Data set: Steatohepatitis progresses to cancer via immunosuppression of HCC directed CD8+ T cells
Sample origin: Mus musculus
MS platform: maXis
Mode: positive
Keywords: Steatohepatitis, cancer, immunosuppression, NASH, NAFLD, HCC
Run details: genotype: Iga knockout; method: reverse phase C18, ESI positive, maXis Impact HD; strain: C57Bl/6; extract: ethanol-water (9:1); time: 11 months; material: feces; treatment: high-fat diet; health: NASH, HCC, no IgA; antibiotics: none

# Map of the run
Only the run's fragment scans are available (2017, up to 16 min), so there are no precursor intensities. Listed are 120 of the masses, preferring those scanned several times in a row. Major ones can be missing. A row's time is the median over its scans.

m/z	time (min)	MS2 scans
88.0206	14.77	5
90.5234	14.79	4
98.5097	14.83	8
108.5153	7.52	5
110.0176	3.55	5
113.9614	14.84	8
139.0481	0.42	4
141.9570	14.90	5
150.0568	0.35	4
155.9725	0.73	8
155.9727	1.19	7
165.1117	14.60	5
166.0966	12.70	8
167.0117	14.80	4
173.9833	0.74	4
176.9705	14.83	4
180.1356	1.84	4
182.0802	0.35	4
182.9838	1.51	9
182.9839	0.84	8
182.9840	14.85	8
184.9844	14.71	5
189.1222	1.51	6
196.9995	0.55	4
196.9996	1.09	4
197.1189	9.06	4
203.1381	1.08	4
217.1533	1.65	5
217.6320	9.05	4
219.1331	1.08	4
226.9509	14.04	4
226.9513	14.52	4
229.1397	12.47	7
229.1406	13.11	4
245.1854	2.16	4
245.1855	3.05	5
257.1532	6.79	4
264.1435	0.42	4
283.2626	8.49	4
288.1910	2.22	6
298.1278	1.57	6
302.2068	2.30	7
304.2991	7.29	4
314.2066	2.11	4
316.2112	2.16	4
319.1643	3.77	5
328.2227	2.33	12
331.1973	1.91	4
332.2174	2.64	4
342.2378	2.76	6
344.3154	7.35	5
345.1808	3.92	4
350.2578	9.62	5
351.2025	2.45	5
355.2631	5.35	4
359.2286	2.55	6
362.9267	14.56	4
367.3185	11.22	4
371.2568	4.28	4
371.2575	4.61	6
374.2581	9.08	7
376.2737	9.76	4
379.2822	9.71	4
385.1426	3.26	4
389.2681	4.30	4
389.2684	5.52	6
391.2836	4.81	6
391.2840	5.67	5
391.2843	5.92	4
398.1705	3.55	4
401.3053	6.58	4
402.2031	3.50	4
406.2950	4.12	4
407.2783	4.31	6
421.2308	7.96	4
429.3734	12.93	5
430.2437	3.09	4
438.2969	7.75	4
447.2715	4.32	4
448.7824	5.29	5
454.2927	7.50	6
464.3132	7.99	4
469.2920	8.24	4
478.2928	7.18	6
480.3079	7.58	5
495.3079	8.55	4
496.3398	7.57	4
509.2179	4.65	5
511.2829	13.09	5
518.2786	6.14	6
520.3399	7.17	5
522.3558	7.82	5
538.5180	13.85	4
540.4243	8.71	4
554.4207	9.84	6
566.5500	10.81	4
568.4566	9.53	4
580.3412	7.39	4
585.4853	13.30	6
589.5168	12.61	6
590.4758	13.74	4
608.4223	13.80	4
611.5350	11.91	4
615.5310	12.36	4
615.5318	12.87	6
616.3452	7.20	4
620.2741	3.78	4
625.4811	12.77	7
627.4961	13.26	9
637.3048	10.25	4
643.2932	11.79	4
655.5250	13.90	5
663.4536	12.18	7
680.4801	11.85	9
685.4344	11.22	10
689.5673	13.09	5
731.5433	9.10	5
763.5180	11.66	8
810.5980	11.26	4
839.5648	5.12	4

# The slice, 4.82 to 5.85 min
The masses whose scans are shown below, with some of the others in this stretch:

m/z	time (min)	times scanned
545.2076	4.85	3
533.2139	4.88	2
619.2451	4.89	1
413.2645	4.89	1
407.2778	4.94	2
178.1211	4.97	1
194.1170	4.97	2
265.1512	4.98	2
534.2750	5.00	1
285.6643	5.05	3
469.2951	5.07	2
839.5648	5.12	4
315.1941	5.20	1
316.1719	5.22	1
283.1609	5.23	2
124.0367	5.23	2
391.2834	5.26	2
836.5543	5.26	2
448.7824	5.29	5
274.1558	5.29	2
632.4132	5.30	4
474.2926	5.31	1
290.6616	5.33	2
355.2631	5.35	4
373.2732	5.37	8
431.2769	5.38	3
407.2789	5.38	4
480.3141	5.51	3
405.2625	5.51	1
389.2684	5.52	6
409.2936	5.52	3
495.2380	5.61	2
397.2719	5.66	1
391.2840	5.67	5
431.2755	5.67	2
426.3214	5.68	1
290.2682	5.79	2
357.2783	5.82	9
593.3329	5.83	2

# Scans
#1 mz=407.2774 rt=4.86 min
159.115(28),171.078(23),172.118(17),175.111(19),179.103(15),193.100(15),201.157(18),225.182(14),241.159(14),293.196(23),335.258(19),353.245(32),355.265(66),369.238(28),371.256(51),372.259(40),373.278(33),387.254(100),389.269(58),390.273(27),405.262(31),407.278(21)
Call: Ion formula C24H39O5+; adduct and structure open. Much of the strong signal is not assigned to this ion.

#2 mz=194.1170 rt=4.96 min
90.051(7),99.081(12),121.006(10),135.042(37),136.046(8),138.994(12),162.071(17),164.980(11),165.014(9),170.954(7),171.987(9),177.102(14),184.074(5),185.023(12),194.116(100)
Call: Tentative composition C11H16NO2+.

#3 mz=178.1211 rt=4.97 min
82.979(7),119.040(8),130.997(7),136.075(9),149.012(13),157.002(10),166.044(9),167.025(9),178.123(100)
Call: Tentative composition C11H16NO+. A better scan would help confirm this.

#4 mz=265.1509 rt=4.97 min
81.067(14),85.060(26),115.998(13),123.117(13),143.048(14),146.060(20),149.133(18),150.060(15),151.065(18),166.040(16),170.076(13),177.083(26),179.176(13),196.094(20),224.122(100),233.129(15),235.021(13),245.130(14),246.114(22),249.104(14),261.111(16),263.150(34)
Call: By mass alone: 123.117 C9H15+. No confident formula. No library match.

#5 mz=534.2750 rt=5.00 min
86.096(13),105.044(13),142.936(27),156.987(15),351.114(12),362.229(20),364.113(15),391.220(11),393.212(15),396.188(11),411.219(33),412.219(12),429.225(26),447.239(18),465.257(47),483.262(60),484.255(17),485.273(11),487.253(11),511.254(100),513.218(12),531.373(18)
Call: By mass alone: 86.096 C5H12N+. No confident formula. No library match.

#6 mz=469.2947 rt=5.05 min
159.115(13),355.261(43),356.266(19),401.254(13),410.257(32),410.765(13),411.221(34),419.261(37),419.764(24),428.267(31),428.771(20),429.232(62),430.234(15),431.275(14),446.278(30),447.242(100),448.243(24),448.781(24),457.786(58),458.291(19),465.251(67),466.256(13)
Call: Tentative composition C27H42NaO5+. Another ion of the same compound would help confirm this. Much of the strong signal is not assigned to this ion.

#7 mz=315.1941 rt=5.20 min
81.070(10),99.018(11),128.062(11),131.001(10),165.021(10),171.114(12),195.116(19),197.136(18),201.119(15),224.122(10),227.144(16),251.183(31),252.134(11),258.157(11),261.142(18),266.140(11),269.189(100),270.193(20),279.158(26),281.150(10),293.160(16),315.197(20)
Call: Ion C20H27O3+, likely [M+H]+ of C20H26O3; structure open. Much of the strong signal is not assigned to this ion.

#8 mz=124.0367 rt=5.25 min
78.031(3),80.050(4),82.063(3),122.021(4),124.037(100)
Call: Ion C4H7NNaO2+, likely [M+Na]+ of C4H7NO2; structure open.

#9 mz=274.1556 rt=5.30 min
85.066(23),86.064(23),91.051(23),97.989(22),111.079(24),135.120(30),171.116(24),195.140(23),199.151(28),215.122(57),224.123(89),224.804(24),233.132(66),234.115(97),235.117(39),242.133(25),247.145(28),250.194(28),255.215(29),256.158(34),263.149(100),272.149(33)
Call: Losses from the precursor: HCN to 247.145. No confident formula. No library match.

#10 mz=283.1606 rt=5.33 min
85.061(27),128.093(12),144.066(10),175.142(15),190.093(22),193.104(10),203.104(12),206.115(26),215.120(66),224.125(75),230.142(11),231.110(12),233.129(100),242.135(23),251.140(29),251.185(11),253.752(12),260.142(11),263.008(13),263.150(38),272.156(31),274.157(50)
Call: Tentative composition C12H24N2NaO4+. A better scan would help confirm this. Much of the strong signal is not assigned to this ion.

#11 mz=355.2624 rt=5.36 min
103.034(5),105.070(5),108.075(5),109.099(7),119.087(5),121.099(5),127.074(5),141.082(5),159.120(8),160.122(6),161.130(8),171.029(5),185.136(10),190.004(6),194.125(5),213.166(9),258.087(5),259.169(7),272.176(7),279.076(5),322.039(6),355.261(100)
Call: Ion formula C24H35O2+; adduct and structure open. A better scan would help confirm this.

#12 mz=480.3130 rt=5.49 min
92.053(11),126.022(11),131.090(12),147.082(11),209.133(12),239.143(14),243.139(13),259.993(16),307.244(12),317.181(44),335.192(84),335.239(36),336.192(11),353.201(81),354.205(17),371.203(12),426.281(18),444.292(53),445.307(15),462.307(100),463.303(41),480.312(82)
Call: Tentative composition C27H46NO4S+. Confidence 0.61.
Peak assignments: 480.312 = C27H46NO4S+ (precursor) | 444.292 = C27H42NO2S+ | 426.281 = C27H40NOS+ | 353.201 = C19H31NO3S+• | 335.239 = C21H35OS+ | 335.192 = C19H29NO2S+• | 317.181 = C19H27NOS+• | 307.244 = C20H35S+ | 243.139 = C16H19O2+ | 239.143 = C17H19O+ | 209.133 = C16H17+ | 147.082 = C10H11O+ | 131.090 = C7H15S+ | 126.022 = C2H8NO3S+ | 92.053 = C3H10NS+

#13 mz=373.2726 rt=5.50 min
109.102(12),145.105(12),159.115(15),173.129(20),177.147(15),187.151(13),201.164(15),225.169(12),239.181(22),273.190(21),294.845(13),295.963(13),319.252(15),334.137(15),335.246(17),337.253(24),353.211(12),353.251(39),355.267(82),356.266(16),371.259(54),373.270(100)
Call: Losses from the precursor: 2 H2O to 337.253. By mass alone: 109.102 C8H13+. No confident formula. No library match.

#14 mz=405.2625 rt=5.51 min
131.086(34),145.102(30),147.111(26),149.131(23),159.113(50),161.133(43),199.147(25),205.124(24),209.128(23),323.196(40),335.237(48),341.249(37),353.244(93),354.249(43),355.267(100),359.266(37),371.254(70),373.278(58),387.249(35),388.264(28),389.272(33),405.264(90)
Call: Ion formula C24H37O5+; adduct and structure open. A better scan would help confirm this.

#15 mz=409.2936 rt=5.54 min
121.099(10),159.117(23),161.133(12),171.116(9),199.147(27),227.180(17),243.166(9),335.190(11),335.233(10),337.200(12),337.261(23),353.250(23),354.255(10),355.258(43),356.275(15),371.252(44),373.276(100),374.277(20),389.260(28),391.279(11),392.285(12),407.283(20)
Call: Ion C24H41O5+, likely [M+H]+ of C24H40O5; structure open.

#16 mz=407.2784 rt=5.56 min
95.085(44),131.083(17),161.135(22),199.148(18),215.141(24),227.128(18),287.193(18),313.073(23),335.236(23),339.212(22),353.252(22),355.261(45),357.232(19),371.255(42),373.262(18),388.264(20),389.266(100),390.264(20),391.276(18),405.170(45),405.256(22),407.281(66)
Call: Ion formula C24H39O5+; adduct and structure open. Much of the strong signal is not assigned to this ion.

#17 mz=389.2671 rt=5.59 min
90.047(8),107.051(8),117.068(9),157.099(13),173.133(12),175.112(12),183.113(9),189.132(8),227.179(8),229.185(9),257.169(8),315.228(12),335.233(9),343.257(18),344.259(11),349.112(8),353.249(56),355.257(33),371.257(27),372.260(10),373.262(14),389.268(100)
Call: Ion formula C24H37O4+; adduct and structure open.

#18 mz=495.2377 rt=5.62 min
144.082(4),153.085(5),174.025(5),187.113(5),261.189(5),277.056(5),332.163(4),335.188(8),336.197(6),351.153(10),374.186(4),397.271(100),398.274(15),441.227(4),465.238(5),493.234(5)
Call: Tentative composition C24H40NaO7S+. A better scan would help confirm this. Confidence 0.77.
Peak assignments: 397.271 = C24H38NaO3+ | 335.188 = C16H31O5S+ | 261.189 = C14H29O2S+

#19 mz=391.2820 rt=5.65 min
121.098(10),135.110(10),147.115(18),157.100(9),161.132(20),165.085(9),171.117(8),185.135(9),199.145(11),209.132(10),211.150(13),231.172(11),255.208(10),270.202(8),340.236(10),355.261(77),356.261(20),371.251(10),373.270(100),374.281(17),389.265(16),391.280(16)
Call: Ion formula C24H39O4+; adduct and structure open.

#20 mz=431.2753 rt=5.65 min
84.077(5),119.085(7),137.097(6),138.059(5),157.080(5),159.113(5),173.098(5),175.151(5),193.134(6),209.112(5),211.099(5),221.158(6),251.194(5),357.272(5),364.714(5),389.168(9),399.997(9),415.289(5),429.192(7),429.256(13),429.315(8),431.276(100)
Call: Ion formula C24H40NaO5+; adduct and structure open. A better scan would help confirm this.

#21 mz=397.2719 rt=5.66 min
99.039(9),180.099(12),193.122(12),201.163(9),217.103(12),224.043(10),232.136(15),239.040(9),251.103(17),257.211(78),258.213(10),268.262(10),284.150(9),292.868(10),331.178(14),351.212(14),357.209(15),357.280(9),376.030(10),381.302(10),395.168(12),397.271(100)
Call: Tentative composition C24H38NaO3+. Another ion of the same compound would help confirm this.

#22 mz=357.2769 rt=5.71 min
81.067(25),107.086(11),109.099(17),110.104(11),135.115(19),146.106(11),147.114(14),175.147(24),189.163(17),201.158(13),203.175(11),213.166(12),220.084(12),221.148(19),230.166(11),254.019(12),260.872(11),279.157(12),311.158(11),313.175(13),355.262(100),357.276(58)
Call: Tentative composition C24H37O2+.

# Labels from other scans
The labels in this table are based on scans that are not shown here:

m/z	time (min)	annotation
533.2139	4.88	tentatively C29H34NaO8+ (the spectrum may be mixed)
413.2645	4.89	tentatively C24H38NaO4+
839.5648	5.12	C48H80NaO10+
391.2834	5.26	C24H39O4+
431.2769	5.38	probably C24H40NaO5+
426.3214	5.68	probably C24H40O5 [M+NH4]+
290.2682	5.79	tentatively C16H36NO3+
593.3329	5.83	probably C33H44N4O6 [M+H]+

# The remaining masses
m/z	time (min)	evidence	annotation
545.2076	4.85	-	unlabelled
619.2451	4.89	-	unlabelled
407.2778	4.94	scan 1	probably C24H39O5+ (the spectrum may be mixed)
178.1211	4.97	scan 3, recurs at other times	tentatively C11H16NO+ (perhaps background, or a peak's tail)
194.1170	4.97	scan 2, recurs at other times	tentatively C11H16NO2+ (perhaps background, or a peak's tail)
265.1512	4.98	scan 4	unlabelled
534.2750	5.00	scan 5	unlabelled
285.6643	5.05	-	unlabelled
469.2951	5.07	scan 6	tentatively C27H42NaO5+ (the spectrum may be mixed)
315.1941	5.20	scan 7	probably C20H26O3 [M+H]+ (the spectrum may be mixed)
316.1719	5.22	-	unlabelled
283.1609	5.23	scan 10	tentatively C12H24N2NaO4+ (the spectrum may be mixed)
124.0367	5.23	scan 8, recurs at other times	probably C4H7NO2 [M+Na]+ (perhaps background, or a peak's tail)
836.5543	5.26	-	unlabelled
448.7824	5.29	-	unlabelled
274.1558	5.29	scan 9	unlabelled
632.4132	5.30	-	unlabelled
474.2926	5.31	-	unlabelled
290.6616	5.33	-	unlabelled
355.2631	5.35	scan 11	probably C24H35O2+
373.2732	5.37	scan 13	unlabelled
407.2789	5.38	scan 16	probably C24H39O5+ (the spectrum may be mixed)
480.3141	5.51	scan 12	tentatively C27H46NO4S+
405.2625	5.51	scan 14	probably C24H37O5+
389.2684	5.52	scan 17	probably C24H37O4+
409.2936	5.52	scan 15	probably C24H40O5 [M+H]+
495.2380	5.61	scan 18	tentatively C24H40NaO7S+
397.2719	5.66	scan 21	tentatively C24H38NaO3+
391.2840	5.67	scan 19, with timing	probably [M+H-H2O]+ of the molecule that gives 426.3214 (C24H40O5)
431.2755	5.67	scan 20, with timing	probably [M+Na]+ of the molecule that gives 426.3214 (C24H40O5)
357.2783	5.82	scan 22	tentatively C24H37O2+

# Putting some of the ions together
- At 5.68 min, 3 masses probably come from one molecule, C24H40O5: 426.3214 [M+NH4]+, 431.2755 [M+Na]+ and 391.2840 [M+H-H2O]+.